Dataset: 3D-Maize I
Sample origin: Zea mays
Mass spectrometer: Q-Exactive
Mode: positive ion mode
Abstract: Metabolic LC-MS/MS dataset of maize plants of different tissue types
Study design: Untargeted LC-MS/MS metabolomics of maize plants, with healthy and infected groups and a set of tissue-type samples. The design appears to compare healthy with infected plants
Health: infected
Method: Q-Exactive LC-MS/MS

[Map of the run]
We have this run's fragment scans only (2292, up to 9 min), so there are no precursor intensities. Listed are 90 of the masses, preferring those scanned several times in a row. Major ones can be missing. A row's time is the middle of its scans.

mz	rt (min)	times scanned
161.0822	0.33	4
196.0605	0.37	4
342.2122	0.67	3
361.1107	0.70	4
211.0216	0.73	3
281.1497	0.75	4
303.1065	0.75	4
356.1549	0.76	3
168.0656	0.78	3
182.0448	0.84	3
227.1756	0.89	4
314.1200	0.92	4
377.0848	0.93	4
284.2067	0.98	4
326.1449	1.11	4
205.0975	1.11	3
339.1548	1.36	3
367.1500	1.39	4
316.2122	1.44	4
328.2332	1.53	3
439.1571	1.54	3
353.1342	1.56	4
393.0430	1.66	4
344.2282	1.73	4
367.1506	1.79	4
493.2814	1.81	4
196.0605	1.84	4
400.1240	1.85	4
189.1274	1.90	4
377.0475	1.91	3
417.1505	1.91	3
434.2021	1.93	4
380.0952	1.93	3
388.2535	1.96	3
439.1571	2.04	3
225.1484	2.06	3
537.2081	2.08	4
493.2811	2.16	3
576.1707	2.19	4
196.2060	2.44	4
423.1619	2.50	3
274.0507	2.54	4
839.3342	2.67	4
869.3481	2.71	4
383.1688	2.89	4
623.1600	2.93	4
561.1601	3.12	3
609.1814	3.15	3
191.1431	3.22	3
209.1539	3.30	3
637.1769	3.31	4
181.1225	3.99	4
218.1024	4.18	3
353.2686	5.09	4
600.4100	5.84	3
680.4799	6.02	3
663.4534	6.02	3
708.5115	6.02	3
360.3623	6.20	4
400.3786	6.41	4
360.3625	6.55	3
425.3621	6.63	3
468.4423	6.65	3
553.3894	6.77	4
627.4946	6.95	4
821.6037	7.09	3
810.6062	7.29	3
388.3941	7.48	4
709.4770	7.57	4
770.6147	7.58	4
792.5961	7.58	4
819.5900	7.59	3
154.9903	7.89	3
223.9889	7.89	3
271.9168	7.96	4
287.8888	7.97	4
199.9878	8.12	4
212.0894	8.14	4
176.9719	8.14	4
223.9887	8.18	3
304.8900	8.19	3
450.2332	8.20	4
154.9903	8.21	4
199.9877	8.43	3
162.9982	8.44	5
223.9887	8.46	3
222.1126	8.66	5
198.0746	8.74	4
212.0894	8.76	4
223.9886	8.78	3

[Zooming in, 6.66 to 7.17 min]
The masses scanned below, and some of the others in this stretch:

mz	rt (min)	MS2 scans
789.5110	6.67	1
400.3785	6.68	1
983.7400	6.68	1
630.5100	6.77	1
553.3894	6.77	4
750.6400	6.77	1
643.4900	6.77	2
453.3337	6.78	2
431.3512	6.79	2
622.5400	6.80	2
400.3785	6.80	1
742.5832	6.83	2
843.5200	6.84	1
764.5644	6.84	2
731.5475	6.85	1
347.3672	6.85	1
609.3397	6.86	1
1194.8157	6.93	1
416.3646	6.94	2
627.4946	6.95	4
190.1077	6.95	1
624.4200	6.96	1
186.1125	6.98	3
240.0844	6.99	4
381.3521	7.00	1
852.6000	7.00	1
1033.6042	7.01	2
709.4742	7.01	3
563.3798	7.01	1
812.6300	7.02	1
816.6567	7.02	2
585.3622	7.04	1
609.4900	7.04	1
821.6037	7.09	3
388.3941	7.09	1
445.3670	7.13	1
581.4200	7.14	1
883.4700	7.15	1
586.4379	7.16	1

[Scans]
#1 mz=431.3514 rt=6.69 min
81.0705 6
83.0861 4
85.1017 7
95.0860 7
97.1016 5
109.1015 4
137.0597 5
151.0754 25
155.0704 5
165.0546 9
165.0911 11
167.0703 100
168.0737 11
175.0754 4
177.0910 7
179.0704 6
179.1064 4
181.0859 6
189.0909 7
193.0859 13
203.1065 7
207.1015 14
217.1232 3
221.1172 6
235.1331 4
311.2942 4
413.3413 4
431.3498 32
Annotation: Composition C28H47O3+; not identified further.
Assigned peaks:
- 431.3498 precursor
- 413.3413 C28H45O2+ (H2O lost)
- 221.1172 C13H17O3+
- 207.1015 C12H15O3+
- 203.1065 C13H15O2+
- 193.0859 C11H13O3+
- 189.0909 C12H13O2+
- 181.0859 C10H13O3+
- 179.1064 C11H15O2+
- 179.0704 C10H11O3+
- 177.0910 C11H13O2+
- 175.0754 C11H11O2+
- 167.0703 C9H11O3+
- 165.0911 C10H13O2+
- 165.0546 C9H9O3+
- 155.0704 C8H11O3+
- 151.0754 C9H11O2+
- 137.0597 C8H9O2+
- 109.1015 C8H13+
- 97.1016 C7H13+
- 95.0860 C7H11+
- 85.1017 C6H13+
- 83.0861 C6H11+
- 81.0705 C6H9+

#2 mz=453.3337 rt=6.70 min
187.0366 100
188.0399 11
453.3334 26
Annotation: Tentative composition C28H46NaO3+.
Ranked candidates for C28H46O3 [M+Na]+:
- Cc1c(O)cc2c(c1C=O)OC(C)(CCCC(C)CCCC(C)CCCC(C)C)CC2, p=0.11
- Cc1cc(O)c(C=O)c2c1OC(C)(CCCC(C)CCCC(C)CCCC(C)C)CC2, p=0.10
- CC(=O)c1c(O)ccc2c1OC(C)(CCCC(C)CCCC(C)CCCC(C)C)CC2, p=0.06
- CC(=O)c1cc2c(cc1O)OC(C)(CCCC(C)CCCC(C)CCCC(C)C)CC2, p=0.04
- not listed, p=0.69
Assigned peaks:
- 453.3334 precursor
- 187.0366 C9H8NaO3+

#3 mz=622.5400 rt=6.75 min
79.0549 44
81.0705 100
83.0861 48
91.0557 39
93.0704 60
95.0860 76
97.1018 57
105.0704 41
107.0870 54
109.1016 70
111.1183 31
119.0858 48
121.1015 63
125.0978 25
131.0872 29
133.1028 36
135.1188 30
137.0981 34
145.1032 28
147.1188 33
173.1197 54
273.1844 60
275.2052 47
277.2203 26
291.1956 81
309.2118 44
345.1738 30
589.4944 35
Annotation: Tentative composition C38H72NO5+.
Assigned peaks:
- 291.1956 C18H27O3+
- 273.1844 C18H25O2+
- 173.1197 C12H15N+•
- 121.1015 C9H13+
- 119.0858 C9H11+
- 109.1016 C8H13+
- 105.0704 C8H9+
- 97.1018 C7H13+
- 95.0860 C7H11+
- 93.0704 C7H9+
- 83.0861 C6H11+
- 81.0705 C6H9+
- 79.0549 C6H7+

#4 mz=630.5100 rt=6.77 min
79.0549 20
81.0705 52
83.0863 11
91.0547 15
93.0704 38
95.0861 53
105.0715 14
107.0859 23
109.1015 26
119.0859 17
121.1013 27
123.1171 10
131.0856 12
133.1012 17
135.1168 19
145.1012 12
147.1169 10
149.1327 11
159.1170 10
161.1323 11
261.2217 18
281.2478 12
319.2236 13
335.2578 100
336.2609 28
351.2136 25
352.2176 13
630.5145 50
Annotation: Tentative composition C39H68NO5+.
Assigned peaks:
- 630.5145 precursor
- 335.2578 C21H35O3+
- 281.2478 C18H33O2+
- 261.2217 C18H29O+
- 161.1323 C12H17+
- 159.1170 C12H15+
- 149.1327 C11H17+
- 147.1169 C11H15+
- 145.1012 C11H13+
- 135.1168 C10H15+
- 133.1012 C10H13+
- 131.0856 C10H11+
- 123.1171 C9H15+
- 121.1013 C9H13+
- 119.0859 C9H11+
- 109.1015 C8H13+
- 107.0859 C8H11+
- 95.0861 C7H11+
- 93.0704 C7H9+
- 91.0547 C7H7+
- 83.0863 C6H11+
- 81.0705 C6H9+
- 79.0549 C6H7+

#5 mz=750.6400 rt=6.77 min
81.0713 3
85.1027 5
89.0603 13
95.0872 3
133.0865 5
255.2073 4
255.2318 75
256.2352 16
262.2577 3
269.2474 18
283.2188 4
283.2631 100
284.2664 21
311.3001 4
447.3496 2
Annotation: Ranked ion formulas (unconfirmed): C49H84NO4+, score 0.54. Under C49H84NO4+: assigned ions: 283.2631 C18H35O2+, 269.2474 C17H33O2+, 255.2318 C16H31O2+.

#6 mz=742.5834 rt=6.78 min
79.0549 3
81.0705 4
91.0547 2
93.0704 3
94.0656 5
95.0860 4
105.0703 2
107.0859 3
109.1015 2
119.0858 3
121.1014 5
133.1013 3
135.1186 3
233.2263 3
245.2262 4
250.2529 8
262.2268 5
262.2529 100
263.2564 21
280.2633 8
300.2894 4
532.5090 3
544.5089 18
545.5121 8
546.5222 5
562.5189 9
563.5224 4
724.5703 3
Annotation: Lipid HexCer 36:2;O3 (C42H79NO9, [M+H]+); chains and positions are not fixed.
Assigned peaks:
- 562.5189 C36H68NO3+
- 544.5089 C36H66NO2+
- 280.2633 C18H34NO+
- 262.2529 C18H32N+
- 250.2529 C17H32N+
- 245.2262 C18H29+
- 121.1014 C9H13+
- 95.0860 C7H11+
- 94.0656 C6H8N+

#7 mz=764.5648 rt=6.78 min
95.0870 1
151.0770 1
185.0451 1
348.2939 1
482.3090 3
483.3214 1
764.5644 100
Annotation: Elutes with scan 6, and the two masses fit one molecule, C42H79NO9, as [M+H]+ there and [M+Na]+ here. Probably HexCer 36:2;O3, C42H79NO9, as [M+Na]+.
Assigned peaks:
- 764.5644 precursor
- 483.3214 C26H45NO7+•
- 482.3090 C24H45NNaO7+
- 185.0451 C8H9O5+

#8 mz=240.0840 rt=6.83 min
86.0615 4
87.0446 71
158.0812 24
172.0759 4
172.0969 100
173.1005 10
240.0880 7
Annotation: Ion C9H15NNaO5+, likely [M+Na]+ of C9H15NO5; structure open. Class: Carboxylic acids and derivatives. This ion alone may not settle the call.
Assigned peaks:
- 172.0969 C8H14NO3+ (CHNaO2 lost)
- 158.0812 C7H12NO3+ (C2H3NaO2 lost)
- 87.0446 C4H7O2+

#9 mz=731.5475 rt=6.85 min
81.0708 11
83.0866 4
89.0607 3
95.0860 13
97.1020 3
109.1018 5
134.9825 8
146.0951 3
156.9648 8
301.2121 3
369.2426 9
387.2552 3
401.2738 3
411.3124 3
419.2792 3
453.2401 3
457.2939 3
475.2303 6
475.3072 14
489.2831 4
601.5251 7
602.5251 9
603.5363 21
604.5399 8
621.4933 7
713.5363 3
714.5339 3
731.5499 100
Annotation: Tentative composition C44H75O8+.
Ranked candidates for C44H74O8 [M+H]+:
- CCCCCCCCCCCCCCCC(=O)OCC(COC(=O)CCCCCCCCCCCCCCC)OC1(C)OC(=O)c2ccccc2O1, p=0.14
- CC1C=C(CCCCCCCCCCCCC(O)C2CCC(C3CCC(C(O)CCCCCCCCCCCCC4=CC(C)OC4=O)O3)O2)C(=O)O1, p=0.04
- 1,3-di(hexadecanoyloxy)propan-2-yl 2-acetyloxybenzoate, CCCCCCCCCCCCCCCC(=O)OCC(COC(=O)CCCCCCCCCCCCCCC)OC(=O)c1ccccc1OC(C)=O, p=0.04
- not listed, p=0.78
Assigned peaks:
- 731.5499 precursor
- 713.5363 C44H73O7+ (H2O lost)
- 603.5363 C39H71O4+
- 602.5251 C39H70O4+•
- 489.2831 C28H41O7+
- 475.3072 C28H43O6+
- 457.2939 C28H41O5+
- 419.2792 C25H39O5+
- 411.3124 C24H43O5+
- 387.2552 C24H35O4+
- 369.2426 C24H33O3+
- 109.1018 C8H13+
- 97.1020 C7H13+
- 95.0860 C7H11+
- 83.0866 C6H11+
- 81.0708 C6H9+

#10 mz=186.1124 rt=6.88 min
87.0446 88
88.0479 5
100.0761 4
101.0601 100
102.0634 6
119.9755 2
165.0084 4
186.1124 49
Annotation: Composition C9H16NO3+; not identified further.
Assigned peaks:
- 186.1124 precursor
- 101.0601 C5H9O2+ (C4H7NO lost)
- 100.0761 C5H10NO+ (C4H6O2 lost)
- 87.0446 C4H7O2+ (C5H9NO lost)

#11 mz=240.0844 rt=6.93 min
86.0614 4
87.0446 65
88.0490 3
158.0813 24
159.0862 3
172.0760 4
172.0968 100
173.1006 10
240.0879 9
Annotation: Ion C9H15NNaO5+, likely [M+Na]+ of C9H15NO5; structure open. Class: Carboxylic acids and derivatives. This ion alone may not settle the call.
Assigned peaks:
- 172.0968 C8H14NO3+ (CHNaO2 lost)
- 158.0813 C7H12NO3+ (C2H3NaO2 lost)
- 87.0446 C4H7O2+

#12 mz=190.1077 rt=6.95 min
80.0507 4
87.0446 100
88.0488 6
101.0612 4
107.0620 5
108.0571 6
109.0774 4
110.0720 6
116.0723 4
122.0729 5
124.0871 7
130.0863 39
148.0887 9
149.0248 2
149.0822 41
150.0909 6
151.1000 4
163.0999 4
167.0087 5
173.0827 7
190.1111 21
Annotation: Composition C8H16NO4+; not identified further.
Assigned peaks:
- 130.0863 C6H12NO2+ (C2H4O2 lost)
- 87.0446 C4H7O2+

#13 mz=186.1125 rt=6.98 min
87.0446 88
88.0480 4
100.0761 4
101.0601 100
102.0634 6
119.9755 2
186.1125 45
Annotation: Composition C9H16NO3+; not identified further.
Assigned peaks:
- 186.1125 precursor
- 101.0601 C5H9O2+ (C4H7NO lost)
- 100.0761 C5H10NO+ (C4H6O2 lost)
- 87.0446 C4H7O2+ (C5H9NO lost)

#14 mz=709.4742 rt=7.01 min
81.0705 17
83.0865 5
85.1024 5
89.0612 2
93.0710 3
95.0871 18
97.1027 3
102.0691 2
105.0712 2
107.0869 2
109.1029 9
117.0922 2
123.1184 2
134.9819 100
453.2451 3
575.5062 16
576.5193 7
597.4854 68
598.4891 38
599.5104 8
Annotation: Ion C38H71NaO8P+, likely [M+Na]+ of C38H71O8P; structure open.
Assigned peaks:
- 575.5062 C37H67O4+
- 134.9819 CH5NaO4P+
- 83.0865 C6H11+
- 81.0705 C6H9+

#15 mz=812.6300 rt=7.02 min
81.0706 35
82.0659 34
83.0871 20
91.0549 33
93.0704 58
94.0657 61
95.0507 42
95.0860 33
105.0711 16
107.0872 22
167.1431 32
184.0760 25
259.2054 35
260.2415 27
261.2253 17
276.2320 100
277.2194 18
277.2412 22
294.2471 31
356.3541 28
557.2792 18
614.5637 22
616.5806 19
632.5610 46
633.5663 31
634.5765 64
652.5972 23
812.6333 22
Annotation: Fragments with one fitting formula: 95.0860 C7H11+, 94.0657 C6H8N+, 93.0704 C7H9+, 91.0549 C7H7+, 82.0659 C5H8N+, 81.0706 C6H9+. Possible markers: 91.0549 (benzyl or tropylium).

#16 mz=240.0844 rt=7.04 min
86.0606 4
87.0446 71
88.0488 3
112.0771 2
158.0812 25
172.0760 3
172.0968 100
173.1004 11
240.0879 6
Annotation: Ion C9H15NNaO5+, likely [M+Na]+ of C9H15NO5; structure open. This ion alone may not settle the call.
Assigned peaks:
- 172.0968 C8H14NO3+ (CHNaO2 lost)
- 158.0812 C7H12NO3+ (C2H3NaO2 lost)
- 87.0446 C4H7O2+
- 86.0606 C4H8NO+

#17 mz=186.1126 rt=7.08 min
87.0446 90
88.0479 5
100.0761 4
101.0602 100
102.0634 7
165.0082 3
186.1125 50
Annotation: Composition C9H16NO3+; not identified further.
Assigned peaks:
- 186.1125 precursor
- 101.0602 C5H9O2+ (C4H7NO lost)
- 100.0761 C5H10NO+ (C4H6O2 lost)
- 87.0446 C4H7O2+ (C5H9NO lost)

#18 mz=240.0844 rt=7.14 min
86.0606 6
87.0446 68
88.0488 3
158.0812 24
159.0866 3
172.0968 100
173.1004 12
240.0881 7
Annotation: Ion C9H15NNaO5+, likely [M+Na]+ of C9H15NO5; structure open. Class: Carboxylic acids and derivatives. This ion alone may not settle the call.
Assigned peaks:
- 172.0968 C8H14NO3+ (CHNaO2 lost)
- 158.0812 C7H12NO3+ (C2H3NaO2 lost)
- 87.0446 C4H7O2+
- 86.0606 C4H8NO+

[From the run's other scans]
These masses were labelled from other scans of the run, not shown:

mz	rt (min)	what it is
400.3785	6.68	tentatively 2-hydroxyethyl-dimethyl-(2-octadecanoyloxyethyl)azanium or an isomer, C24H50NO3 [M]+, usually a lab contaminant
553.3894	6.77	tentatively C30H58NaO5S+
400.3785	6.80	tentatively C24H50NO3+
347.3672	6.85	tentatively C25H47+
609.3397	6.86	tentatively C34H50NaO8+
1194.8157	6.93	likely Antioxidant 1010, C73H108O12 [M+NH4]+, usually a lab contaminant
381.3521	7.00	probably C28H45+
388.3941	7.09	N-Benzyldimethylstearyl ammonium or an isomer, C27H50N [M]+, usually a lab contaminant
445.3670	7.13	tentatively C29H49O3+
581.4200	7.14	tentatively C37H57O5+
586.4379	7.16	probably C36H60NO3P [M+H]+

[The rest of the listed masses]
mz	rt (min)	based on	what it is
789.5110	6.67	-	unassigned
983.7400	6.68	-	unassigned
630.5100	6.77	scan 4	tentatively C39H68NO5+
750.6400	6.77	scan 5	unassigned
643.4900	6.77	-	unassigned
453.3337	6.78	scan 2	tentatively C28H46NaO3+
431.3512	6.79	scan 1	C28H47O3+
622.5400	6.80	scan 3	tentatively C38H72NO5+
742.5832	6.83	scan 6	HexCer 36:2;O3, C42H79NO9 [M+H]+
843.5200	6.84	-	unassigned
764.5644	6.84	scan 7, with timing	probably [M+Na]+ of the molecule that gives 742.5832 (HexCer 36:2;O3)
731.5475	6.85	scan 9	tentatively C44H75O8+
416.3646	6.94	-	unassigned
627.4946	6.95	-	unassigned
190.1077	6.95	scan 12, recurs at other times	C8H16NO4+ (perhaps background, or a peak's tail)
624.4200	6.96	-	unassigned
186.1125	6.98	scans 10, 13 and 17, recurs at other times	C9H16NO3+ (perhaps background, or a peak's tail)
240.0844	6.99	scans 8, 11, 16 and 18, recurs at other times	probably C9H15NO5 [M+Na]+ (perhaps background, or a peak's tail)
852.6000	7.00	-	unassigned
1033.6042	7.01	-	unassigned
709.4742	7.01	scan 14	probably C38H71O8P [M+Na]+
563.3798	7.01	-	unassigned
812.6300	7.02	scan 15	unassigned
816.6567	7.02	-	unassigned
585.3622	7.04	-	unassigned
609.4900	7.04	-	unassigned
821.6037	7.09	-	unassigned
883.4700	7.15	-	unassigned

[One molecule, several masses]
- At 6.83 min, 2 masses probably come from one molecule, HexCer 36:2;O3 (C42H79NO9): 742.5832 [M+H]+ and 764.5644 [M+Na]+.